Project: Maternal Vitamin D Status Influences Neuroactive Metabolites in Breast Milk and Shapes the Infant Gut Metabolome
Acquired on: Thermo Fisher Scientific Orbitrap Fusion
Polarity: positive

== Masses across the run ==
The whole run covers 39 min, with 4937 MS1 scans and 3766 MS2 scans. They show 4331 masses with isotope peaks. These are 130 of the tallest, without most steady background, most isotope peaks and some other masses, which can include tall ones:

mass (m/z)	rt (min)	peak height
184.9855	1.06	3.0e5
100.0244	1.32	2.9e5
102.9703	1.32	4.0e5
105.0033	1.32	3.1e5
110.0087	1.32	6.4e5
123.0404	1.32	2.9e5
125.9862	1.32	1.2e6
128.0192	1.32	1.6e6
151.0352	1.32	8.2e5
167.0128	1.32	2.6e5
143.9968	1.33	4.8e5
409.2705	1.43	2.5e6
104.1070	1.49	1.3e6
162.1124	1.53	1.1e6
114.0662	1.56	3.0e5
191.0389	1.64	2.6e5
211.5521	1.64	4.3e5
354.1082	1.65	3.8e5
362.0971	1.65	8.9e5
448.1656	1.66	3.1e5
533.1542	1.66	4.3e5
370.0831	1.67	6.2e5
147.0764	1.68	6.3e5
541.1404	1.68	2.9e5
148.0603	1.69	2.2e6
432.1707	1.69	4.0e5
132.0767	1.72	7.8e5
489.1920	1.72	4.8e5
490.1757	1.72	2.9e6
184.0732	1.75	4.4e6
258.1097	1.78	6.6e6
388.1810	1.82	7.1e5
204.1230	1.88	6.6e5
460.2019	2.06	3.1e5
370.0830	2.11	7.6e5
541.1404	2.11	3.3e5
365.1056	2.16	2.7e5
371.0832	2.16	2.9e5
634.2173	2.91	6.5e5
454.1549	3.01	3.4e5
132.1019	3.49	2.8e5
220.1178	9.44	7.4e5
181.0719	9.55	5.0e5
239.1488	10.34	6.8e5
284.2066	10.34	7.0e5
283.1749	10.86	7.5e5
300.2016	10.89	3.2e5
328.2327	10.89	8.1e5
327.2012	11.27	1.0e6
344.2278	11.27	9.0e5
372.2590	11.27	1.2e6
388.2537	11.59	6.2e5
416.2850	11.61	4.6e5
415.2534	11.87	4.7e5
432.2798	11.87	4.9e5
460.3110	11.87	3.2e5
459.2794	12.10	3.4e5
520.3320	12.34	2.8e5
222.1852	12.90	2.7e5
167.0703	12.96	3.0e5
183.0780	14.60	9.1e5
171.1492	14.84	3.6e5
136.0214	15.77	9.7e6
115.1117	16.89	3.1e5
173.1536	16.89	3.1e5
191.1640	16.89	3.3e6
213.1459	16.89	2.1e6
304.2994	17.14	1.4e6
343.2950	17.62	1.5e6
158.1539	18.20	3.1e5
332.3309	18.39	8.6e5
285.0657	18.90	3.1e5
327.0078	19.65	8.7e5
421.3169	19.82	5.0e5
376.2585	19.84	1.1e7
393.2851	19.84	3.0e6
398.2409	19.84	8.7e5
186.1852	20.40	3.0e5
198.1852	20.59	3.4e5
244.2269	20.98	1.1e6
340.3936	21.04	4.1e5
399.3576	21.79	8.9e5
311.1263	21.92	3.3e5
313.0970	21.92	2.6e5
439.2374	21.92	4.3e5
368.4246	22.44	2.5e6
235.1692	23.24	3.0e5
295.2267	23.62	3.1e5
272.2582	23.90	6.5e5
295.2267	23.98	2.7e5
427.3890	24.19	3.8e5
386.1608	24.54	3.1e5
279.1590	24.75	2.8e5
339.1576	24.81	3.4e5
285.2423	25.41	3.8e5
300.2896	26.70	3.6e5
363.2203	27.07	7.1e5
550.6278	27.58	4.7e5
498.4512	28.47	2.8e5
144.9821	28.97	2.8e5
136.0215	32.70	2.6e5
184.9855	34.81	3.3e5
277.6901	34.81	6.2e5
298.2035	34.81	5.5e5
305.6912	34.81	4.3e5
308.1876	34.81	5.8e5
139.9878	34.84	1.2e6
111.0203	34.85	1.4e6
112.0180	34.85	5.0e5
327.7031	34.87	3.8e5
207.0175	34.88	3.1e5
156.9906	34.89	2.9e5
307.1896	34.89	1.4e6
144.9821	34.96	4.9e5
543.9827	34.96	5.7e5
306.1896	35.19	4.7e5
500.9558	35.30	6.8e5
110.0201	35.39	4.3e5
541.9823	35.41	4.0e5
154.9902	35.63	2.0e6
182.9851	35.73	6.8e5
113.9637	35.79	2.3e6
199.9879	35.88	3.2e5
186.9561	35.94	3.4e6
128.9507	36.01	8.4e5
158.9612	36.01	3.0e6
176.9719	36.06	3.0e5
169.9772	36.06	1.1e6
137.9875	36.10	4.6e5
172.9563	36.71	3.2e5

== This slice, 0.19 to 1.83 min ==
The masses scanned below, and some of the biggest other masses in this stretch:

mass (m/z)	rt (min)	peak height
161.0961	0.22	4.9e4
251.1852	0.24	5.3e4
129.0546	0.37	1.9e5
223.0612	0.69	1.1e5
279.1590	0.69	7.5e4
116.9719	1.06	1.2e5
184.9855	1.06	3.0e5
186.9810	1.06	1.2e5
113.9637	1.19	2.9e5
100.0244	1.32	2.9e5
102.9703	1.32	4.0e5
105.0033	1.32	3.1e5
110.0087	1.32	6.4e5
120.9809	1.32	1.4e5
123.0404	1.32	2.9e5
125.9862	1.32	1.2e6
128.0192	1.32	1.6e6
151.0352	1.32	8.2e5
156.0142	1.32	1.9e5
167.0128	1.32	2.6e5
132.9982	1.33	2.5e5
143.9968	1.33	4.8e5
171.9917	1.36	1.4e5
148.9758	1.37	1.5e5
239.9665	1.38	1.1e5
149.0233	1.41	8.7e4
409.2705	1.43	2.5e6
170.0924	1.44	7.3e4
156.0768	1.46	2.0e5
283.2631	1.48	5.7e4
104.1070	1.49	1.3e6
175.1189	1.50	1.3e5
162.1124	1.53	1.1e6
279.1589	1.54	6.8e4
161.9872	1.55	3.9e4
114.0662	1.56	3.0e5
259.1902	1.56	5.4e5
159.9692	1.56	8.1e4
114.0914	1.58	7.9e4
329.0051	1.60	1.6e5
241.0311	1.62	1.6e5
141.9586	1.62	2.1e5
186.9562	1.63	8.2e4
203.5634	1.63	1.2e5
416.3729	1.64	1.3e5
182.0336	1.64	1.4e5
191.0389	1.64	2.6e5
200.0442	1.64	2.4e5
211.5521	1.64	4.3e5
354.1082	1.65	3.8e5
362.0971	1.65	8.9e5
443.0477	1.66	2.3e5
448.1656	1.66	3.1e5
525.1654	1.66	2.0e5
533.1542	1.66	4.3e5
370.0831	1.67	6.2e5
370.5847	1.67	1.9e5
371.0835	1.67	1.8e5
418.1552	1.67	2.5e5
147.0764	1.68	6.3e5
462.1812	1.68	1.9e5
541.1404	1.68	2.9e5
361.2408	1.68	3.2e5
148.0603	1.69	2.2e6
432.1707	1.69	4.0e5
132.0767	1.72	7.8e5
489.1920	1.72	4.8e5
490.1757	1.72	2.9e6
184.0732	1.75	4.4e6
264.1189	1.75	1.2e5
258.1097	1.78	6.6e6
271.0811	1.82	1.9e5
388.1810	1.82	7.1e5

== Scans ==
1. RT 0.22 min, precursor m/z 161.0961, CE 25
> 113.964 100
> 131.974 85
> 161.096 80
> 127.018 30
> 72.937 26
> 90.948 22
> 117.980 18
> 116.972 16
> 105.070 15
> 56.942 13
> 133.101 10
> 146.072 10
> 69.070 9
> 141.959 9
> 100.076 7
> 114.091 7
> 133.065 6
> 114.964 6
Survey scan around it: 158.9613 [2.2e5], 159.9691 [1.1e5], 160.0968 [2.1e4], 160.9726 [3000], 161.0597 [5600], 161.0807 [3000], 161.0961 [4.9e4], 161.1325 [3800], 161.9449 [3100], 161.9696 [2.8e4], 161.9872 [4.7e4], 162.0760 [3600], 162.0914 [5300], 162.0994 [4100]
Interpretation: Losses from the precursor: CO to 133.101. Small ions: 133.101 C10H13+, 105.070 C8H9+, 69.070 C5H9+.

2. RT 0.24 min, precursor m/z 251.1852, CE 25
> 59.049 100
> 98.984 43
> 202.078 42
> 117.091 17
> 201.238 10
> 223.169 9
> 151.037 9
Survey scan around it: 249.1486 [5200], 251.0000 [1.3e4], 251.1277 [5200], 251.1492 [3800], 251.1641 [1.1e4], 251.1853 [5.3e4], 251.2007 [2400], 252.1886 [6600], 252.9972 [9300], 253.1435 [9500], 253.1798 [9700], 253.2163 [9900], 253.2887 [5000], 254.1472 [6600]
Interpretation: Ion formula probably C12H27O5+. This spectrum alone may not be enough to confirm it.
Chance of each structure for C12H26O5 [M+H]+: Tetrapropylene glycol, CC(O)COC(C)COC(C)COC(C)CO (0.07); 3-[3-[3-(3-hydroxypropoxy)propoxy]propoxy]propan-1-ol, OCCCOCCCOCCCOCCCO (0.05); CC(O)COCC(C)OC(C)COCC(C)O (0.03); something else (0.85)
Peaks: 117.091 C6H13O2+; 59.049 C3H7O+

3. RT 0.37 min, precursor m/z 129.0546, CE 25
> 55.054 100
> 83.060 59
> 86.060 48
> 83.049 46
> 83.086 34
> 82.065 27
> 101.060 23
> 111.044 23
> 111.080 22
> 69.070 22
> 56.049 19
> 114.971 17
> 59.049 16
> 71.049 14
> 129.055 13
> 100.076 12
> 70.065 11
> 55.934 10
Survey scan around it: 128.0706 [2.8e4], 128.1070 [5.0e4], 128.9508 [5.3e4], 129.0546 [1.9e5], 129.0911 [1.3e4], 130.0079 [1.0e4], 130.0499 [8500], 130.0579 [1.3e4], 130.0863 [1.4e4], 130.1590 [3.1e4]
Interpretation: Losses from the precursor: H2O to 111.044, CO to 101.060, CH2O2 to 83.049, C2H2O3 to 55.054. Small ions: 111.044 C6H7O2+, 101.060 C5H9O2+, 83.060 C4H7N2+, 83.049 C5H7O+, 71.049 C4H7O+, 69.070 C5H9+, 59.049 C3H7O+, 56.049 C3H6N+, 55.054 C4H7+.

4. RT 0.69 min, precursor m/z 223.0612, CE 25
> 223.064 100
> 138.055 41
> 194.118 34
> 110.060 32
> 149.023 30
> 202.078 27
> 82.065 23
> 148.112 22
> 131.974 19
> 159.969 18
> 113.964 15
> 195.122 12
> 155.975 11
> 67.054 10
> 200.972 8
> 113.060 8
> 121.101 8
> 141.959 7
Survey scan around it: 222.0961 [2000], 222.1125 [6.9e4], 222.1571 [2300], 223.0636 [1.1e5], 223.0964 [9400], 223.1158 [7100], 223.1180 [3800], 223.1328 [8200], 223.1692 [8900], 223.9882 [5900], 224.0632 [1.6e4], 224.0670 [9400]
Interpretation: Small ions: 113.060 C6H9O2+, 82.065 C5H8N+, 67.054 C5H7+.

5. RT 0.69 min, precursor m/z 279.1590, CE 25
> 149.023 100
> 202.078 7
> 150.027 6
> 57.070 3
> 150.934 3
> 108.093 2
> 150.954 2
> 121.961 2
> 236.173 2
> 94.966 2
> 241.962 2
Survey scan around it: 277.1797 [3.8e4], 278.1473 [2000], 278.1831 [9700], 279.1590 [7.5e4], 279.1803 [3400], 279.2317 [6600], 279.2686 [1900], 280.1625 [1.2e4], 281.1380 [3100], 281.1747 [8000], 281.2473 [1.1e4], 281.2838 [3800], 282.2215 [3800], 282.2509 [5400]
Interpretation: Formula candidates: C16H23O4+, score 0.83.

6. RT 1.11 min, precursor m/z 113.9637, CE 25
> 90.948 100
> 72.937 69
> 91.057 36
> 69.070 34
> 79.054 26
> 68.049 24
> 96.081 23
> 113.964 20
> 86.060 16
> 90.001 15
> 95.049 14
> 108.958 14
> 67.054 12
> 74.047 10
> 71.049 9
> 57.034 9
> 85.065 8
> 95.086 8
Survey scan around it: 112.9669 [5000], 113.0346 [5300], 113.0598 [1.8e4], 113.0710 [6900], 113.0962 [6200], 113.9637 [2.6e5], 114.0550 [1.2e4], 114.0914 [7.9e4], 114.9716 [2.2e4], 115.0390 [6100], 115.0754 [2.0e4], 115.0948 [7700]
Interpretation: Not annotated.

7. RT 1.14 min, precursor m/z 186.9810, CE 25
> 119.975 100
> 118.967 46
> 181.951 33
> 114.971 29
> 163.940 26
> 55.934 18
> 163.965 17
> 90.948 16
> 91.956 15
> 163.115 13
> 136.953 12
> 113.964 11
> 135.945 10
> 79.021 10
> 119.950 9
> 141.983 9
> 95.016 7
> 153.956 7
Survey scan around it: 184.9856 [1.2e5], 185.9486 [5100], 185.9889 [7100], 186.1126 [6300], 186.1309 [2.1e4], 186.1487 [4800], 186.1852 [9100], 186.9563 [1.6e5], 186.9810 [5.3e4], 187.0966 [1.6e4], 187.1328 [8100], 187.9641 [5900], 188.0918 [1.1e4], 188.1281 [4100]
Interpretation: Reads as inorganic or metal-containing ion. The spectrum may be mixed.

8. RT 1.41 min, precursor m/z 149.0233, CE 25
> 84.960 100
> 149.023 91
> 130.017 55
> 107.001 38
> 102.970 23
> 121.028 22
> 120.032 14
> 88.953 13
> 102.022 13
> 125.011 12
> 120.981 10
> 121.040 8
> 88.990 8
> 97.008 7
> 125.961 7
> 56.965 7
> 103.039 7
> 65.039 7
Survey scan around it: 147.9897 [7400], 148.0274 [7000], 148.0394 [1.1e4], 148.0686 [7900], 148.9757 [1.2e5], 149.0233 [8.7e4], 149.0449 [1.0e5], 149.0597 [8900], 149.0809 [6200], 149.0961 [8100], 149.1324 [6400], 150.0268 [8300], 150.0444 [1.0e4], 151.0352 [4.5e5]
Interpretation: Ion formula probably C8H5O3+. Possibly formed in the source. Some main peaks are unassigned, so the spectrum may be mixed. The spectrum may be mixed.

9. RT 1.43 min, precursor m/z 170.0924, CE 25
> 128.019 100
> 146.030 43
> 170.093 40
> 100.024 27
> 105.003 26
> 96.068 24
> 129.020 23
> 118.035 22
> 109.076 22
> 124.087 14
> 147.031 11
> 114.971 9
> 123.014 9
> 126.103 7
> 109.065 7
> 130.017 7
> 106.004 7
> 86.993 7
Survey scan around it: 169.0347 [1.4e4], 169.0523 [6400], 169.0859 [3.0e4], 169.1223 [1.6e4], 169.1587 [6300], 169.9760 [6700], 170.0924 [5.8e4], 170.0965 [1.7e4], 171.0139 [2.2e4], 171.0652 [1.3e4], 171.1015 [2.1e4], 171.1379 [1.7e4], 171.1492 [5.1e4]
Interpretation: The ion is C7H12N3O2+. Some main peaks are unassigned, so the spectrum may be mixed.

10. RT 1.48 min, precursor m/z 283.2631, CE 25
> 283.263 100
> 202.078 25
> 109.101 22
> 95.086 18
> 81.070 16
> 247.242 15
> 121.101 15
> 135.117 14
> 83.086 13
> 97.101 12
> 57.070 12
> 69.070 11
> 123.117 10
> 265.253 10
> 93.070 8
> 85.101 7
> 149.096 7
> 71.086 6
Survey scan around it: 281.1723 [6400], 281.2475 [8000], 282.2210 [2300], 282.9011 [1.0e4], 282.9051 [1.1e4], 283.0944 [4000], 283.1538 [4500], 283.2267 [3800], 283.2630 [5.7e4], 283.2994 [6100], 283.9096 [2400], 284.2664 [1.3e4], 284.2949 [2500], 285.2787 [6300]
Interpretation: Ion C18H35O2+, likely [M+H]+ of C18H34O2; structure open.
Peaks: 283.263 C18H35O2+ precursor; 265.253 C18H33O+ (loss of H2O); 247.242 C18H31+ (loss of 2 H2O); 135.117 C10H15+; 123.117 C9H15+; 121.101 C9H13+; 109.101 C8H13+; 97.101 C7H13+; 95.086 C7H11+; 93.070 C7H9+; 85.101 C6H13+; 83.086 C6H11+; 81.070 C6H9+; 71.086 C5H11+; 69.070 C5H9+; 57.070 C4H9+

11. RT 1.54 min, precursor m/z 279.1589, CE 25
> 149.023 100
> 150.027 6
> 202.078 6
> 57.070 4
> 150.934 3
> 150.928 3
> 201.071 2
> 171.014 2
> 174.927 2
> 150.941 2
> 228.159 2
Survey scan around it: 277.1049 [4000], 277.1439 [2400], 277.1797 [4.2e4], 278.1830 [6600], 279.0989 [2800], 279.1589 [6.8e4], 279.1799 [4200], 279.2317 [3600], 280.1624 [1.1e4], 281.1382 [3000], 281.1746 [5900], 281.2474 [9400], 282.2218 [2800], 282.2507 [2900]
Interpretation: Formula candidates: C16H23O4+, score 0.56. If right, neutral C16H22O4, [M+H]+.

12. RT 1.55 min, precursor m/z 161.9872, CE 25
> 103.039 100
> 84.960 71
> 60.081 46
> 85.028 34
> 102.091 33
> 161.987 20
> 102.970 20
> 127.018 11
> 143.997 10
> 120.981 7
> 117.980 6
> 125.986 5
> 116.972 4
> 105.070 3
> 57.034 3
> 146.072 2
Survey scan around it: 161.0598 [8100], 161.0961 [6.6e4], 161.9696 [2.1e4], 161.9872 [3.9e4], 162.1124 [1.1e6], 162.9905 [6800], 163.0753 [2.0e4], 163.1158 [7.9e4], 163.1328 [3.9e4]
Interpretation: Ion formula probably C6H6Cl2N+. This spectrum alone may not be enough to confirm it. The spectrum may be mixed.

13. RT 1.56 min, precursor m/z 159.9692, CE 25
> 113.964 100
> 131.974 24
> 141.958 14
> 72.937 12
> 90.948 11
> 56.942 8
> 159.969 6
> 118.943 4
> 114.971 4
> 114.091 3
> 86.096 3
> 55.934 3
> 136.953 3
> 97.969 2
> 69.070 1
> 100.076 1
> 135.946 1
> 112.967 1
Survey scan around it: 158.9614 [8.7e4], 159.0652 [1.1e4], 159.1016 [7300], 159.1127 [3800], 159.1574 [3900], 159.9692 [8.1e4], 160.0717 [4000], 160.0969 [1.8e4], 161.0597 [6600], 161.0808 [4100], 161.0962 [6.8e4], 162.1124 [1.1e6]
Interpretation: Reads as inorganic or metal-containing ion.

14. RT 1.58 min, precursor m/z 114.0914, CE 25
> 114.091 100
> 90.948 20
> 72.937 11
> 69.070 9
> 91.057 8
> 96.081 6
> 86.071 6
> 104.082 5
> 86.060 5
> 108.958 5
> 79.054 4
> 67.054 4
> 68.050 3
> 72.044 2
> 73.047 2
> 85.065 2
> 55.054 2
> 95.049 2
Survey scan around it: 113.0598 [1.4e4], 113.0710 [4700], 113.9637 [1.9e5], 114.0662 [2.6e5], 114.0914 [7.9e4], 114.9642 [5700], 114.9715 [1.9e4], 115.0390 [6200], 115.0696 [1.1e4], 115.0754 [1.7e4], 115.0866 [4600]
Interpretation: Ion C6H12NO+, likely [M+H]+ of C6H11NO; structure open. The spectrum may be mixed.

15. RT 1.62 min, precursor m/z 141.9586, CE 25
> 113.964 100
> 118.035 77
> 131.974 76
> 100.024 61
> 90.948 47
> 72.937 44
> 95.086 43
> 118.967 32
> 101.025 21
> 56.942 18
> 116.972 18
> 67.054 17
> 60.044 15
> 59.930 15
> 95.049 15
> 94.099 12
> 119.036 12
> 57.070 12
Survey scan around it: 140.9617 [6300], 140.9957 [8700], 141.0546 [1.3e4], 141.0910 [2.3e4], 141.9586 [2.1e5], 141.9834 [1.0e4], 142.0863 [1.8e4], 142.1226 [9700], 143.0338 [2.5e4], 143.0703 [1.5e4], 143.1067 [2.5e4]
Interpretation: Losses from the precursor: CO to 113.964.

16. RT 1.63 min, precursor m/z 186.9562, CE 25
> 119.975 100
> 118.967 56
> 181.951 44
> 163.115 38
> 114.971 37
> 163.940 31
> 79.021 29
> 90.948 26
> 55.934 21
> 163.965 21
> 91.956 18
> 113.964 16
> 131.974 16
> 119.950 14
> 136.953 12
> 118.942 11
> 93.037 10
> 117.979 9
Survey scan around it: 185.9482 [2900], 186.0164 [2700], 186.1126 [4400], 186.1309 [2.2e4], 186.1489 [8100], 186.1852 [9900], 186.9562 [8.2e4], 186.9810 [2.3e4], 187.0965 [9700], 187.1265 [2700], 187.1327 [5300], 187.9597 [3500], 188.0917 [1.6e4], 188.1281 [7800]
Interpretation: Reads as inorganic or metal-containing ion.

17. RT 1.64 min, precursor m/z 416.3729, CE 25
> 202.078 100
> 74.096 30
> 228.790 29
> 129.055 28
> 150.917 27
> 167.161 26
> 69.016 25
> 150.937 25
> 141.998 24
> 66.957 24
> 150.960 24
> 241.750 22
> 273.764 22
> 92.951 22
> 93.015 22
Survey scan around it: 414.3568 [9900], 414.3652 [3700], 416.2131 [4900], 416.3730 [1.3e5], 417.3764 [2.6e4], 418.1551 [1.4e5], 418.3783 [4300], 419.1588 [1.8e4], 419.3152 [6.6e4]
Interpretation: Ion formula probably C24H50NO4+. Some main peaks are unassigned, so the spectrum may be mixed.

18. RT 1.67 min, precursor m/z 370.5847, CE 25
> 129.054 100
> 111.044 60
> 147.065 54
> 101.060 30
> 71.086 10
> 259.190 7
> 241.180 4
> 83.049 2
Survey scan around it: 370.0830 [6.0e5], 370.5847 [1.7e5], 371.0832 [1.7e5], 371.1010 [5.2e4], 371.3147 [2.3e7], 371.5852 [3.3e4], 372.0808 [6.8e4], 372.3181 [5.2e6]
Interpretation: Small ions: 129.054 C6H9O3+, 111.044 C6H7O2+, 101.060 C5H9O2+, 71.086 C5H11+. The spectrum may be mixed.

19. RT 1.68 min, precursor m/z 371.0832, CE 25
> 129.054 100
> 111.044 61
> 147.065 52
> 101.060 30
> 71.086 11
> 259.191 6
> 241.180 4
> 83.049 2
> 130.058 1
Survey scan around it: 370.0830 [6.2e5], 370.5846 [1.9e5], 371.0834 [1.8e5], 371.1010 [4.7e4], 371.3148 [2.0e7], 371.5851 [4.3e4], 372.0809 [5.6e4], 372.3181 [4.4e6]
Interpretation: Small ions: 129.054 C6H9O3+, 111.044 C6H7O2+, 101.060 C5H9O2+, 71.086 C5H11+. Formula candidates: C12H19O13+, score 0.14. The spectrum may be mixed.

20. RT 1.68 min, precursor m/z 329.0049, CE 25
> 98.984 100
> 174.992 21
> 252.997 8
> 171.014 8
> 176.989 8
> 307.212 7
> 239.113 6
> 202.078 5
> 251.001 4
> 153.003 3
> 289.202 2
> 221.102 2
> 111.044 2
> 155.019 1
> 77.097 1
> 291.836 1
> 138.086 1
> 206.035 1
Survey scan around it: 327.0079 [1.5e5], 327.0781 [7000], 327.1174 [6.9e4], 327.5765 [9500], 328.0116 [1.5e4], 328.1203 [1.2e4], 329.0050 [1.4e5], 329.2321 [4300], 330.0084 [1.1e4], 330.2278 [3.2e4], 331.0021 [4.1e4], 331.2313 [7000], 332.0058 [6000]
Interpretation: Ion formula probably C9H19Cl3O4P+. The selected precursor is its M+2 isotope peak.

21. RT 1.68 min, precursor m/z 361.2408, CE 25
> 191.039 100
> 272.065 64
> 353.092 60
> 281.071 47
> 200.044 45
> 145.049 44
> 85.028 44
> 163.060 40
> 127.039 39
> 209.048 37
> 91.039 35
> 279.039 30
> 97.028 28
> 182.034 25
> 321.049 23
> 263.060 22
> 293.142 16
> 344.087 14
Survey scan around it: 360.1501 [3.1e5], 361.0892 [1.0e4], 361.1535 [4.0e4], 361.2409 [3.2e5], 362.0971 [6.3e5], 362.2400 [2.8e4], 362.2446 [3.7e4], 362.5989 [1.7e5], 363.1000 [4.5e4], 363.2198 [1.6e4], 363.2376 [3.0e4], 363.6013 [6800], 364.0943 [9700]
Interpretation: Small ions: 127.039 C6H7O3+, 97.028 C5H5O2+, 91.039 C3H7O3+, 85.028 C4H5O2+.

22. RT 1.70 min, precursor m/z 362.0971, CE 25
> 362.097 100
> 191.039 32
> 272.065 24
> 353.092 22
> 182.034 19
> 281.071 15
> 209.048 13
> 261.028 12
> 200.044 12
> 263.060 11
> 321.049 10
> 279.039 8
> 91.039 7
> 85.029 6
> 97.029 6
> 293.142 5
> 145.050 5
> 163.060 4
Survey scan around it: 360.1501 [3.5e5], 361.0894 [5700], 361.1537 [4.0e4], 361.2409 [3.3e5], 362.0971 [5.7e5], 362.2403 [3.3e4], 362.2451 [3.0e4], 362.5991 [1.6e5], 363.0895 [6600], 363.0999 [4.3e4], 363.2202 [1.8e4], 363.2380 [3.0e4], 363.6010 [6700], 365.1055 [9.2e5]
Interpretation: Reads as multiply charged ion. This ion alone may not settle the call.

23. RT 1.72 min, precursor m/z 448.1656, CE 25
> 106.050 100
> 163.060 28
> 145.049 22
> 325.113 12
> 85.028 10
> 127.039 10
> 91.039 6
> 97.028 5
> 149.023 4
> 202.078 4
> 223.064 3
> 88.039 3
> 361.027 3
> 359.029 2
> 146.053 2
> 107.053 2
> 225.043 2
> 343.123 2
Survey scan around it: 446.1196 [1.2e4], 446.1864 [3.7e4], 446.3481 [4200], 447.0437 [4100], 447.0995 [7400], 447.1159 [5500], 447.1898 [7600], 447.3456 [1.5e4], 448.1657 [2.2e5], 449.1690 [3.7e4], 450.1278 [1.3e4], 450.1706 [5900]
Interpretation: Formula candidates: C15H30NO14+, score 0.86. If right, neutral C15H26O14, [M+NH4]+. If C15H30NO14+: peaks explained: 325.113 C12H21O10+, 163.060 C6H11O5+, 149.023 C8H5O3+, 145.049 C6H9O4+, 127.039 C6H7O3+, 97.028 C5H5O2+, 91.039 C3H7O3+, 85.028 C4H5O2+.

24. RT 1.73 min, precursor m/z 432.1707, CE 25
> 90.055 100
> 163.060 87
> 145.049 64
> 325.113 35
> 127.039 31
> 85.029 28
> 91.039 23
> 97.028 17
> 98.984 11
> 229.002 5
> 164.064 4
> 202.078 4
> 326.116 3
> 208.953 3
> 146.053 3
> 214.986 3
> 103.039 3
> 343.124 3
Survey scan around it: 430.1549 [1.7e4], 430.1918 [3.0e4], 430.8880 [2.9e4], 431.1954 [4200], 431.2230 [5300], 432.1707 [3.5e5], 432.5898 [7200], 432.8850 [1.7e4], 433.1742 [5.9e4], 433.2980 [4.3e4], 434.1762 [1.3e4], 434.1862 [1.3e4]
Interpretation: Ion formula probably C15H30NO13+.
Peaks: 325.113 C12H21O10+; 163.060 C6H11O5+; 145.049 C6H9O4+; 127.039 C6H7O3+; 97.028 C5H5O2+; 91.039 C3H7O3+; 85.029 C4H5O2+

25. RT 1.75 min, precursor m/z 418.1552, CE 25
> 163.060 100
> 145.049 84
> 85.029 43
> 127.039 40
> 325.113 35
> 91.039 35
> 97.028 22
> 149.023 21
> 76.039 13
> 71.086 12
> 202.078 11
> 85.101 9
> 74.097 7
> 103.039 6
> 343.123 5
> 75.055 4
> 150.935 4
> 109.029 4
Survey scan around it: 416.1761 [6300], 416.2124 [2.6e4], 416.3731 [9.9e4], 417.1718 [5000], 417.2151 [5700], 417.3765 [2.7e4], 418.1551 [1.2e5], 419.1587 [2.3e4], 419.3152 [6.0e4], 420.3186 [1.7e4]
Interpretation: Ion C14H28NO13+, likely [M+NH4]+ of C14H24O13; structure open.
Chance of each structure for C14H24O13 [M+NH4]+: O=C(O)COC1OC(CO)C(O)C(O)C1OC1OC(CO)C(O)C(O)C1O (0.11); O=C(O)COC1OC(CO)C(O)C(OC2OC(CO)C(O)C(O)C2O)C1O (0.08); O=C(O)COC1OC(CO)C(OC2OC(CO)C(O)C(O)C2O)C(O)C1O (in silico) (0.04); something else (0.77)
Peaks: 343.123 C12H23O11+ (loss of C2H5NO2); 325.113 C12H21O10+ (loss of C2H7NO3); 163.060 C6H11O5+; 149.023 C8H5O3+; 145.049 C6H9O4+; 127.039 C6H7O3+; 103.039 C4H7O3+; 97.028 C5H5O2+; 91.039 C3H7O3+; 85.101 C6H13+; 85.029 C4H5O2+; 71.086 C5H11+

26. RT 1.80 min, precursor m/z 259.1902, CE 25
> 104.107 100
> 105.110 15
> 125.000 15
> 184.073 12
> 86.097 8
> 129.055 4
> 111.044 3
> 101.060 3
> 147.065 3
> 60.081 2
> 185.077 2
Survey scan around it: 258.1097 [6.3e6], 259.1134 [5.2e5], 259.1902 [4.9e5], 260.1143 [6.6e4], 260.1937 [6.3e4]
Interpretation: The ion is C14H27O4+. A better scan would help confirm this. Some main peaks are unassigned, so the spectrum may be mixed. The spectrum may be mixed.

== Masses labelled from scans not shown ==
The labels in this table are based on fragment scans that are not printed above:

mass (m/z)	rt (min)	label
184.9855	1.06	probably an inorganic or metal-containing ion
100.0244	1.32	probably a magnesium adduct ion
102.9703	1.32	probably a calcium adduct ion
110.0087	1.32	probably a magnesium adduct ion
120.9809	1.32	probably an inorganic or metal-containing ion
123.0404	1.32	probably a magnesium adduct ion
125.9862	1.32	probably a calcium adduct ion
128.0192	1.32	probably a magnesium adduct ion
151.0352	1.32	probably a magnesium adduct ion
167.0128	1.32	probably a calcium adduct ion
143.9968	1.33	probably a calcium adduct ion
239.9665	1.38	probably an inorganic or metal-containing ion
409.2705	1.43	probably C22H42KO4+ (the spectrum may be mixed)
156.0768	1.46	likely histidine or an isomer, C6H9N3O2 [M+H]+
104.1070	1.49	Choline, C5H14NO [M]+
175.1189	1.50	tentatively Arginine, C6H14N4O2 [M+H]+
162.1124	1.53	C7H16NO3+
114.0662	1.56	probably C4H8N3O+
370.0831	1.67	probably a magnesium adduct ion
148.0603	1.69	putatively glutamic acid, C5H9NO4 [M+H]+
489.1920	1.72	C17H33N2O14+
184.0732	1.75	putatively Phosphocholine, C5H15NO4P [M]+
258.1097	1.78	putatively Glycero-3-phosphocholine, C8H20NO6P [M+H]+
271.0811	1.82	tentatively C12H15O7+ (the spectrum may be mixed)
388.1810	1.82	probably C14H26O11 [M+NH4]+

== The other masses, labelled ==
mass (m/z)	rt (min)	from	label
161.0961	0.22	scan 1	unknown
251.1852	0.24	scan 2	tentatively C12H27O5+
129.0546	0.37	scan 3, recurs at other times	unknown (perhaps background, or a peak's tail)
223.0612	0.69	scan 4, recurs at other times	unknown (perhaps background, or a peak's tail)
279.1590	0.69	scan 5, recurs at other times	unknown (perhaps background, or a peak's tail)
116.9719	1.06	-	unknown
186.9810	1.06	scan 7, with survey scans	probably an isotope peak of 184.9855
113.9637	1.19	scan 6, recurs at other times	unknown (perhaps background, or a peak's tail)
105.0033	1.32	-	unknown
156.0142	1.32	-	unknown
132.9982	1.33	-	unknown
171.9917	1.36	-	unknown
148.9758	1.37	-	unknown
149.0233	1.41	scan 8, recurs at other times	tentatively C8H5O3+ (the spectrum may be mixed) (perhaps background, or a peak's tail)
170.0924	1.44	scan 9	probably C7H12N3O2+ (the spectrum may be mixed)
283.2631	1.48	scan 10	probably C18H34O2 [M+H]+
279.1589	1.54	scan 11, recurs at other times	unknown (perhaps background, or a peak's tail)
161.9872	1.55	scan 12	tentatively C6H6Cl2N+ (the spectrum may be mixed)
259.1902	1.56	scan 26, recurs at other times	probably C14H27O4+ (the spectrum may be mixed) (perhaps background, or a peak's tail)
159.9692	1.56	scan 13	probably an inorganic or metal-containing ion
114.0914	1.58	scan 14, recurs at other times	probably C6H11NO [M+H]+ (the spectrum may be mixed) (perhaps background, or a peak's tail)
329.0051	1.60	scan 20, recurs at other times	perhaps an isotope peak of C9H19Cl3O4P+ (perhaps background, or a peak's tail)
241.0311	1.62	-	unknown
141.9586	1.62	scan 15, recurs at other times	unknown (perhaps background, or a peak's tail)
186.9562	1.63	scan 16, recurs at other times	probably an inorganic or metal-containing ion (perhaps background, or a peak's tail)
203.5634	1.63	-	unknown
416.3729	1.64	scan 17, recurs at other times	tentatively C24H50NO4+ (the spectrum may be mixed) (perhaps background, or a peak's tail)
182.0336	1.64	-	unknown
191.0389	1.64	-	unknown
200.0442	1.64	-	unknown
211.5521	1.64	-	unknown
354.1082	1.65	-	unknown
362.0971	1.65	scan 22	probably a multiply charged ion
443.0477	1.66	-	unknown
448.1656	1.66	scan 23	unknown
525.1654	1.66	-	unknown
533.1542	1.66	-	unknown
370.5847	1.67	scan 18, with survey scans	probably an isotope peak of 370.0831
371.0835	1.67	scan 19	unknown
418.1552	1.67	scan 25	probably C14H24O13 [M+NH4]+
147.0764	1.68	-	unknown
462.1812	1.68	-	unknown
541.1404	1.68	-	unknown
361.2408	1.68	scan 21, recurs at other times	unknown (perhaps background, or a peak's tail)
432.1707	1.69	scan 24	tentatively C15H30NO13+
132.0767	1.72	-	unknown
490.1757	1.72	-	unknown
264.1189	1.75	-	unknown